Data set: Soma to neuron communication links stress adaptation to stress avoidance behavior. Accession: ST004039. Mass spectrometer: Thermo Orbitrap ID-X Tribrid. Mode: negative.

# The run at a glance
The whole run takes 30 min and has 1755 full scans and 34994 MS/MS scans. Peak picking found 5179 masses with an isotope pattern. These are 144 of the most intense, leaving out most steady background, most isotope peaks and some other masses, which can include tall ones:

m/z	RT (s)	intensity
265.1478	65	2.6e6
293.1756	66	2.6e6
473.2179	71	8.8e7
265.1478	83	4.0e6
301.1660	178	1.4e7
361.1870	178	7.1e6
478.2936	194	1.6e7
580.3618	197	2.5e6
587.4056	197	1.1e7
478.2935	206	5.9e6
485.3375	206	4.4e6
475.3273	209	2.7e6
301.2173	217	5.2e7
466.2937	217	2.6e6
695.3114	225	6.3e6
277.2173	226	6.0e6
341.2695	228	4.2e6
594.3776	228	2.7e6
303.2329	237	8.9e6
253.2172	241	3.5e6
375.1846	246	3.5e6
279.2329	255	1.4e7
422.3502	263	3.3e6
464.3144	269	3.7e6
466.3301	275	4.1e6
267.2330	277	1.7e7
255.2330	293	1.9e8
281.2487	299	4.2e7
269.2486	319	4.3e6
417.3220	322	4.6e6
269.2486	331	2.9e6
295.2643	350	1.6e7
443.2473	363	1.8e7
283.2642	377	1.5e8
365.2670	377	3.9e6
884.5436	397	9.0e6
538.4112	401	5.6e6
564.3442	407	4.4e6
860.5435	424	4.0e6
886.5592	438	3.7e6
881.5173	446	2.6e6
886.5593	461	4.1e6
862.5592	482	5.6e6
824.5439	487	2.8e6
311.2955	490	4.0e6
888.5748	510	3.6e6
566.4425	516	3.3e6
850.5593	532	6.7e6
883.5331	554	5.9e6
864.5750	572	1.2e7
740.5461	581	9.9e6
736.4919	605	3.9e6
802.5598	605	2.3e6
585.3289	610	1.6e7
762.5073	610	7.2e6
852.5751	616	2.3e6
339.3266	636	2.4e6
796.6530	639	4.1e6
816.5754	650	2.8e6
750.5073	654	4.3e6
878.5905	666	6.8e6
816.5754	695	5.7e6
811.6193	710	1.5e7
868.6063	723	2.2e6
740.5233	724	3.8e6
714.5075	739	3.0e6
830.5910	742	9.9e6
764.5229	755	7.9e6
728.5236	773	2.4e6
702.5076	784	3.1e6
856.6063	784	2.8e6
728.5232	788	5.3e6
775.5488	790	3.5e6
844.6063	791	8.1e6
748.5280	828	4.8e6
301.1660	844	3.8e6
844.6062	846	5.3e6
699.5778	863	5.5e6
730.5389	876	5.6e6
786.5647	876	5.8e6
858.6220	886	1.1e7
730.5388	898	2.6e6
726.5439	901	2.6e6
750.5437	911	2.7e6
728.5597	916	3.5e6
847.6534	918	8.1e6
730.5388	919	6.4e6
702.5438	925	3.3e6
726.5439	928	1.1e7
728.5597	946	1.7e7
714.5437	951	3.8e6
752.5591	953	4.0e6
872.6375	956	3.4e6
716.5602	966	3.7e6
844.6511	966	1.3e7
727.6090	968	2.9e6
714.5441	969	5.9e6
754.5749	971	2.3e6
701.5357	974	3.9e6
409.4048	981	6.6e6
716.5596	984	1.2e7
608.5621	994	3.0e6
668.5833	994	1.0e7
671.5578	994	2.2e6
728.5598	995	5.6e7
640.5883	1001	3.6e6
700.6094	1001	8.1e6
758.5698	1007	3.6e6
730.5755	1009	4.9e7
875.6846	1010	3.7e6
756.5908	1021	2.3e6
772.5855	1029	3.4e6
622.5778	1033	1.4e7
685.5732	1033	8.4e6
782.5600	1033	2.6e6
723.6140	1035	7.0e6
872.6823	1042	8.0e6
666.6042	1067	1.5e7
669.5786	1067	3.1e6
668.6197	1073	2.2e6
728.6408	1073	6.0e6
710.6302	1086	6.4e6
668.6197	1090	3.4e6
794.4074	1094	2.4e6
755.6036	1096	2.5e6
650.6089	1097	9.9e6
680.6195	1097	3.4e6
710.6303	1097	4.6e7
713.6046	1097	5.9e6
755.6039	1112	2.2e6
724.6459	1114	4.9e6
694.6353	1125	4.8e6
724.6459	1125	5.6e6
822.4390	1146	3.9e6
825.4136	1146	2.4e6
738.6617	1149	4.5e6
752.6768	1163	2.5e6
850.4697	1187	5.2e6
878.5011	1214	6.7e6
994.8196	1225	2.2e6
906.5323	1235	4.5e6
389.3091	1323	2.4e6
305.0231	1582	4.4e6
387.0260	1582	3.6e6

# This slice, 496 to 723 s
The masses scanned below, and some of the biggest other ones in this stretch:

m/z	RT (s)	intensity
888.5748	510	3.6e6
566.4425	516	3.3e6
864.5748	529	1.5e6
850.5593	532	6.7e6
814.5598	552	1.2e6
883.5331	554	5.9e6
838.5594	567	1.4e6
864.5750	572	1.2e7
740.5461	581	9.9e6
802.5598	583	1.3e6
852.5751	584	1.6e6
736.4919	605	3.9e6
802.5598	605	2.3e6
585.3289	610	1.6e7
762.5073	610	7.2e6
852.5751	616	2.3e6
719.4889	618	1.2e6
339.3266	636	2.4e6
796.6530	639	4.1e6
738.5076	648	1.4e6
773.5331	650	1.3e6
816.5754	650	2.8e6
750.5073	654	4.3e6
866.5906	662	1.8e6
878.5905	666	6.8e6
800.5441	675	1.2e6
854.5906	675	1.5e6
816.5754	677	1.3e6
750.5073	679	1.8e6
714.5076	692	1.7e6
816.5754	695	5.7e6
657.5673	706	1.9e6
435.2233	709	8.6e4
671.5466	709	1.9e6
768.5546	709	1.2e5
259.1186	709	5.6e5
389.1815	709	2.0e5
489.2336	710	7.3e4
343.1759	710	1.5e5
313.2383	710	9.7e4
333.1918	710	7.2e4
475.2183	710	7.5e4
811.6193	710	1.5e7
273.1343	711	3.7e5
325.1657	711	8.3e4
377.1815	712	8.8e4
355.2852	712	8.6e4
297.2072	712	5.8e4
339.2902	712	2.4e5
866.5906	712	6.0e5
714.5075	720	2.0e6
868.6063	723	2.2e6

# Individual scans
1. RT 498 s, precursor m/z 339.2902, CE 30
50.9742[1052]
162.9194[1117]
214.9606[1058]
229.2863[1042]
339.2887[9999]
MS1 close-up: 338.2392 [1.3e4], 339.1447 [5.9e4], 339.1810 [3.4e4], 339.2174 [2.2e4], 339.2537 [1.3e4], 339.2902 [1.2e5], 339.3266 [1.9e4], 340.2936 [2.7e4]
Tentative composition C21H39O3-. The spectrum may be mixed.

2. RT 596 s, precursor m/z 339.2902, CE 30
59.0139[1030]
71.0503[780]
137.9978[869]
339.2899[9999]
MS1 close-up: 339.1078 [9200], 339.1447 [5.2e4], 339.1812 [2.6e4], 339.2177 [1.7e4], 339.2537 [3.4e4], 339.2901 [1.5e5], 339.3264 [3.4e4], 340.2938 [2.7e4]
The ion is C21H39O3-. Confidence 0.98.
Peaks: 59.0139 C2H3O2-; 71.0503 C4H7O-; 339.2899 C21H39O3- precursor

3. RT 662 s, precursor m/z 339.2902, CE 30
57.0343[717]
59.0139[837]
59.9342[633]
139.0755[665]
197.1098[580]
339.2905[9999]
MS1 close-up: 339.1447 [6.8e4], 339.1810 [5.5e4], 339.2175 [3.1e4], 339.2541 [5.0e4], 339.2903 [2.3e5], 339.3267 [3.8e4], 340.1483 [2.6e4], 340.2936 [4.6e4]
The ion is C21H39O3-. Confidence 0.98.
Peaks: 57.0343 C3H5O-; 59.0139 C2H3O2-; 139.0755 C8H11O2-; 339.2905 C21H39O3- precursor

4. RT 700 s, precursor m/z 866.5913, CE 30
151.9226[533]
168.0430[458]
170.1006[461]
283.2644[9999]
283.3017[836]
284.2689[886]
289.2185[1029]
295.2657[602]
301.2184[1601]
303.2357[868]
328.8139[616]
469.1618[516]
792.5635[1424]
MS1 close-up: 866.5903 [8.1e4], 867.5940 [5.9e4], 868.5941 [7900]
C48H85NO10P-; most likely C46H82NO8P as [M+CH3COO]-. No structure assigned. Confidence 0.94. Likely class: Glycerophospholipids.
Peaks: 168.0430 C4H11NO4P-; 283.2644 C18H35O2-; 301.2184 C20H29O2-

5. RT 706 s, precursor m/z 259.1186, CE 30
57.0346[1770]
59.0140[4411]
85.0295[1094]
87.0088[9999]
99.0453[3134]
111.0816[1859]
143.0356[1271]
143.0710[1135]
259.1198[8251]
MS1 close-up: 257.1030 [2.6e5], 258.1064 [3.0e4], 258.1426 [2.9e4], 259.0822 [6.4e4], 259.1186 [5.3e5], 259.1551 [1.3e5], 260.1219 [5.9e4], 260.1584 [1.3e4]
The ion is C12H19O6-. Confidence 1.00.
Peaks: 57.0346 C3H5O-; 59.0140 C2H3O2-; 85.0295 C4H5O2- (loss of C8H14O4); 87.0088 C3H3O3- (loss of C9H16O3); 99.0453 C5H7O2- (loss of C7H12O4); 111.0816 C7H11O- (loss of C5H8O5); 143.0356 C6H7O4- (loss of C6H12O2); 143.0710 C7H11O3- (loss of C5H8O3); 259.1198 C12H19O6- precursor

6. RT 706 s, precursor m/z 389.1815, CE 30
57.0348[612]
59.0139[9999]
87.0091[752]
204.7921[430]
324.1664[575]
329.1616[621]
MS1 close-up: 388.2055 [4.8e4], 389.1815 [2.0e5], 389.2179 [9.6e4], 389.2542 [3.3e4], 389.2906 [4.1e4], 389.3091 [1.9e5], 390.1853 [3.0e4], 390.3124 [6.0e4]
The ion is C18H29O9-. Confidence 0.99.
Peaks: 57.0348 C3H5O-; 59.0139 C2H3O2-; 87.0091 C3H3O3-; 329.1616 C16H25O7- (loss of C2H4O2)

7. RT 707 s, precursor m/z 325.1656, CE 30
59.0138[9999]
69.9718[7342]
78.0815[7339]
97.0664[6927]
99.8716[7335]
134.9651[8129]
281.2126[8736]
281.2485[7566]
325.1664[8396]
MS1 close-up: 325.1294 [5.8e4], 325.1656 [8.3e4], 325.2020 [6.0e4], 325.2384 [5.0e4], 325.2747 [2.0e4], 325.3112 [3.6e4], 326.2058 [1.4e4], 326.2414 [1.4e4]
Tentative composition C17H25O6-. This ion alone may not settle the call. The spectrum may be mixed.

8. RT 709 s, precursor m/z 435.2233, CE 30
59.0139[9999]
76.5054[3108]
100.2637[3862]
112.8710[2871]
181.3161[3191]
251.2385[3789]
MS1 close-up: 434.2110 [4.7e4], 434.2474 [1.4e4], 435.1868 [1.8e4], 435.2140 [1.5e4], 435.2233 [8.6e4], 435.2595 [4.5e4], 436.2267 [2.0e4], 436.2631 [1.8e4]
Tentative composition C20H35O10-. This scan alone may not settle the call. Confidence 0.88.
Peaks: 59.0139 C2H3O2-; 251.2385 C17H31O- (loss of C3H4O9)

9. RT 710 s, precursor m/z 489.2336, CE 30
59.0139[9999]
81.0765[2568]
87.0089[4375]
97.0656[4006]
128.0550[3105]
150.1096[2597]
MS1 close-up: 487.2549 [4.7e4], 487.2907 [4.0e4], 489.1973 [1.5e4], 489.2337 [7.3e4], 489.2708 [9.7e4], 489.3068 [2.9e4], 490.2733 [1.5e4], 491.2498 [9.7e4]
Tentative composition C23H37O11-. This scan alone may not settle the call. Confidence 0.73. The spectrum may be mixed.
Peaks: 59.0139 C2H3O2-; 87.0089 C3H3O3-; 97.0656 C6H9O-

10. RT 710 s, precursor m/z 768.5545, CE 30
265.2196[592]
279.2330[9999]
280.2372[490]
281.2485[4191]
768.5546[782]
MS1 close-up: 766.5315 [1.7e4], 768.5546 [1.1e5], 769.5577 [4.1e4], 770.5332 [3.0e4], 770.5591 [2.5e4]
C43H79NO8P-; most likely C43H80NO8P as [M-H]-. No structure assigned. Confidence 0.99. Likely class: Glycerophospholipids.
Possible structures for C43H80NO8P [M-H]- (probability): PE-NMe2(18:2(9Z,12Z)/18:1(9Z)), CCCCCC=CCC=CCCCCCCCC(=O)OCC(COP(=O)(O)OCCN(C)C)OC(=O)CCCCCCCC=CCCCCCCCC: 14%; PE-NMe2(18:1(9Z)/18:2(9Z,12Z)), CCCCCC=CCC=CCCCCCCCC(=O)OC(COC(=O)CCCCCCCC=CCCCCCCCC)COP(=O)(O)OCCN(C)C: 3%; none of these: 83%
Peaks: 279.2330 C18H31O2-; 281.2485 C18H33O2-; 768.5546 C43H79NO8P- precursor

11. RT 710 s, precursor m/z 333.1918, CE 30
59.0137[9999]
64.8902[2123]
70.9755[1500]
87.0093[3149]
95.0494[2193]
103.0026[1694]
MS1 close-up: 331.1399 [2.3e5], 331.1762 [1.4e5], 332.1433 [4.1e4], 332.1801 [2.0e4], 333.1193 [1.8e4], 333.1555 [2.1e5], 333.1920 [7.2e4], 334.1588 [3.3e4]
Tentative composition C16H29O7-. This scan alone may not settle the call. Confidence 0.88. The spectrum may be mixed.
Peaks: 59.0137 C2H3O2-; 87.0093 C3H3O3-; 95.0494 C6H7O-

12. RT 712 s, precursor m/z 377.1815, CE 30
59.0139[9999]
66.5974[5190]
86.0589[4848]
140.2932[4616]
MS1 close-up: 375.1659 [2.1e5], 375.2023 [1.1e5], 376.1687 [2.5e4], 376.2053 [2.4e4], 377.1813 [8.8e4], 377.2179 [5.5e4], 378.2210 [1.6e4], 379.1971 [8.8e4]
Tentative composition C17H29O9-. This scan alone may not settle the call.

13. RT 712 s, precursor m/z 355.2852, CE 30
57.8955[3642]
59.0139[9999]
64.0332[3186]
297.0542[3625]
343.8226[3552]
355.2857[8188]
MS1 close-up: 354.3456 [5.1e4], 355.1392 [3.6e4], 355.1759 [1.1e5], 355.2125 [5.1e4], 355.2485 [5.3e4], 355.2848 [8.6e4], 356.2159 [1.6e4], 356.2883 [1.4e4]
The ion is C21H39O4-. The spectrum may be mixed.

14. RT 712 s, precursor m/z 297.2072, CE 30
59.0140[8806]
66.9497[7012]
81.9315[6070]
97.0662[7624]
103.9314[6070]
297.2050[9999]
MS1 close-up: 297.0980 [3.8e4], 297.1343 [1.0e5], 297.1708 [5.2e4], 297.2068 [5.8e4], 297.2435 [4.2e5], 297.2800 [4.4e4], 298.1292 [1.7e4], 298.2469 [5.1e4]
Tentative composition C17H29O4-. The spectrum may be mixed.

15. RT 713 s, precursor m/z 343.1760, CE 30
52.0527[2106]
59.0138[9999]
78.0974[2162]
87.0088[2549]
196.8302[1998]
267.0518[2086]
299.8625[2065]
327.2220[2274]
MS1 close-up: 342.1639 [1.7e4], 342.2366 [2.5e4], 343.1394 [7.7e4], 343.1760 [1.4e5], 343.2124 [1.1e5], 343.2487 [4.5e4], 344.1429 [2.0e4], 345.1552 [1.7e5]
Tentative composition C17H27O7-. The spectrum may be mixed.

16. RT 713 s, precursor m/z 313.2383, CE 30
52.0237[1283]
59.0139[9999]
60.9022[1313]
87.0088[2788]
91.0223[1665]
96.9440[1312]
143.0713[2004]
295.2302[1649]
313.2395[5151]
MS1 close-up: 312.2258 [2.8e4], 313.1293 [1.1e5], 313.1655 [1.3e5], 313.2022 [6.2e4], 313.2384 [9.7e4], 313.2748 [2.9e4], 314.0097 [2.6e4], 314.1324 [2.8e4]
Tentative composition C18H33O4-. Confidence 0.57. The spectrum may be mixed.
Peaks: 59.0139 C2H3O2-; 87.0088 C3H3O3-; 143.0713 C7H11O3- (loss of C11H22O); 313.2395 C18H33O4- precursor

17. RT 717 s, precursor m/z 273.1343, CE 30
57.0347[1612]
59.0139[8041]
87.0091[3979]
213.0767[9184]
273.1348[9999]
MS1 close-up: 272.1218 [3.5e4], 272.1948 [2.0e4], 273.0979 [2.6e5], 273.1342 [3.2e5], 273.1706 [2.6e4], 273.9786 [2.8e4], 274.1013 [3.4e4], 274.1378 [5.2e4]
The ion is C13H21O6-. Confidence 1.00.
Peaks: 57.0347 C3H5O-; 59.0139 C2H3O2-; 87.0091 C3H3O3- (loss of C10H18O3); 213.0767 C10H13O5- (loss of C3H8O); 273.1348 C13H21O6- precursor

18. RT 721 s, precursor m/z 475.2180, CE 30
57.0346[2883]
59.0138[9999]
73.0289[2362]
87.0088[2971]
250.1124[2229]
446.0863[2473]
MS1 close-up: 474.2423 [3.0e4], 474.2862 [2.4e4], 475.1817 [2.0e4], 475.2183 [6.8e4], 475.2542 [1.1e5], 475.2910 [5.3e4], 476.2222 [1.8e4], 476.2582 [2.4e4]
The ion is C22H35O11-. This ion alone may not settle the call. Confidence 0.92.
Peaks: 57.0346 C3H5O-; 59.0138 C2H3O2-; 73.0289 C3H5O2-; 87.0088 C3H3O3-

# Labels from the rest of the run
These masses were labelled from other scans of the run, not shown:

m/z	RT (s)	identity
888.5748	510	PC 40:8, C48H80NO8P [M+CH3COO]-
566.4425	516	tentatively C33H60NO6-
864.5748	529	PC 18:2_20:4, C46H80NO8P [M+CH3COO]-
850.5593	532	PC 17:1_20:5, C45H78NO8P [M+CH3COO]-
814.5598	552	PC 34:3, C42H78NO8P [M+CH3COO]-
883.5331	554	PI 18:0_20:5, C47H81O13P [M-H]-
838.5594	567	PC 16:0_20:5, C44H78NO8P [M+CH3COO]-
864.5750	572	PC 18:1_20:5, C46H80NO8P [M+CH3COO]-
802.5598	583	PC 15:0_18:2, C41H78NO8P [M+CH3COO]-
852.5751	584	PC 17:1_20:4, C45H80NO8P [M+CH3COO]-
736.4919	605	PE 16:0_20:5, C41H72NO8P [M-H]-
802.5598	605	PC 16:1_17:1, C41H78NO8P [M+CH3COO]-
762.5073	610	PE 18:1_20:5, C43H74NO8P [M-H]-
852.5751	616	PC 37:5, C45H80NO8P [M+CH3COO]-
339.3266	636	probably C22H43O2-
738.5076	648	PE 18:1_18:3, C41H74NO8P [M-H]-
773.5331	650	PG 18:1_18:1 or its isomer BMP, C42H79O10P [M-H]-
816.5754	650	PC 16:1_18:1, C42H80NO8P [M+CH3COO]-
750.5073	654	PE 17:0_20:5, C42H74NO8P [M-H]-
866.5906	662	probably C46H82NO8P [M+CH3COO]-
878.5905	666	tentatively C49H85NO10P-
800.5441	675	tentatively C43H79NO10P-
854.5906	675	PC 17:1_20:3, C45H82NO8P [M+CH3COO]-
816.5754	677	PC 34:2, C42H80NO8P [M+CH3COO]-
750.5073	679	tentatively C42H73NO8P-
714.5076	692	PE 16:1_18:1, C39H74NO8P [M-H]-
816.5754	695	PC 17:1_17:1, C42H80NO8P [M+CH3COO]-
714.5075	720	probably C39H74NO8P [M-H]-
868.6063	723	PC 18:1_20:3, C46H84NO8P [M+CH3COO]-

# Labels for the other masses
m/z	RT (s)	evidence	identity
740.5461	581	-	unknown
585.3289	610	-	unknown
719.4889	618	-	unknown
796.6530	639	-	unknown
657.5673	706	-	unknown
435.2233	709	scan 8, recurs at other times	tentatively C20H35O10- (perhaps background, or a peak's tail)
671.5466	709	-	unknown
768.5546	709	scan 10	probably C43H80NO8P [M-H]-
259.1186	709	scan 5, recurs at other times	C12H19O6- (perhaps background, or a peak's tail)
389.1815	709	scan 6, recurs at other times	C18H29O9- (perhaps background, or a peak's tail)
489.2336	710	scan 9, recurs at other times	tentatively C23H37O11- (the spectrum may be mixed) (perhaps background, or a peak's tail)
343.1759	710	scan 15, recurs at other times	tentatively C17H27O7- (the spectrum may be mixed) (perhaps background, or a peak's tail)
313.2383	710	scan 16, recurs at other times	tentatively C18H33O4- (the spectrum may be mixed) (perhaps background, or a peak's tail)
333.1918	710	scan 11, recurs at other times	tentatively C16H29O7- (the spectrum may be mixed) (perhaps background, or a peak's tail)
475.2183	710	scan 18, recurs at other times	probably C22H35O11- (perhaps background, or a peak's tail)
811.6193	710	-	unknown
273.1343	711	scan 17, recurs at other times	C13H21O6- (perhaps background, or a peak's tail)
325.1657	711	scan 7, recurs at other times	tentatively C17H25O6- (the spectrum may be mixed) (perhaps background, or a peak's tail)
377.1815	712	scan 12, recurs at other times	tentatively C17H29O9- (perhaps background, or a peak's tail)
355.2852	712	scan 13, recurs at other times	probably C21H39O4- (the spectrum may be mixed) (perhaps background, or a peak's tail)
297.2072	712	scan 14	tentatively C17H29O4- (the spectrum may be mixed)
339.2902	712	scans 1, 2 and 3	tentatively C21H39O3- (the spectrum may be mixed)
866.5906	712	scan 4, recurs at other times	probably C46H82NO8P [M+CH3COO]- (perhaps background, or a peak's tail)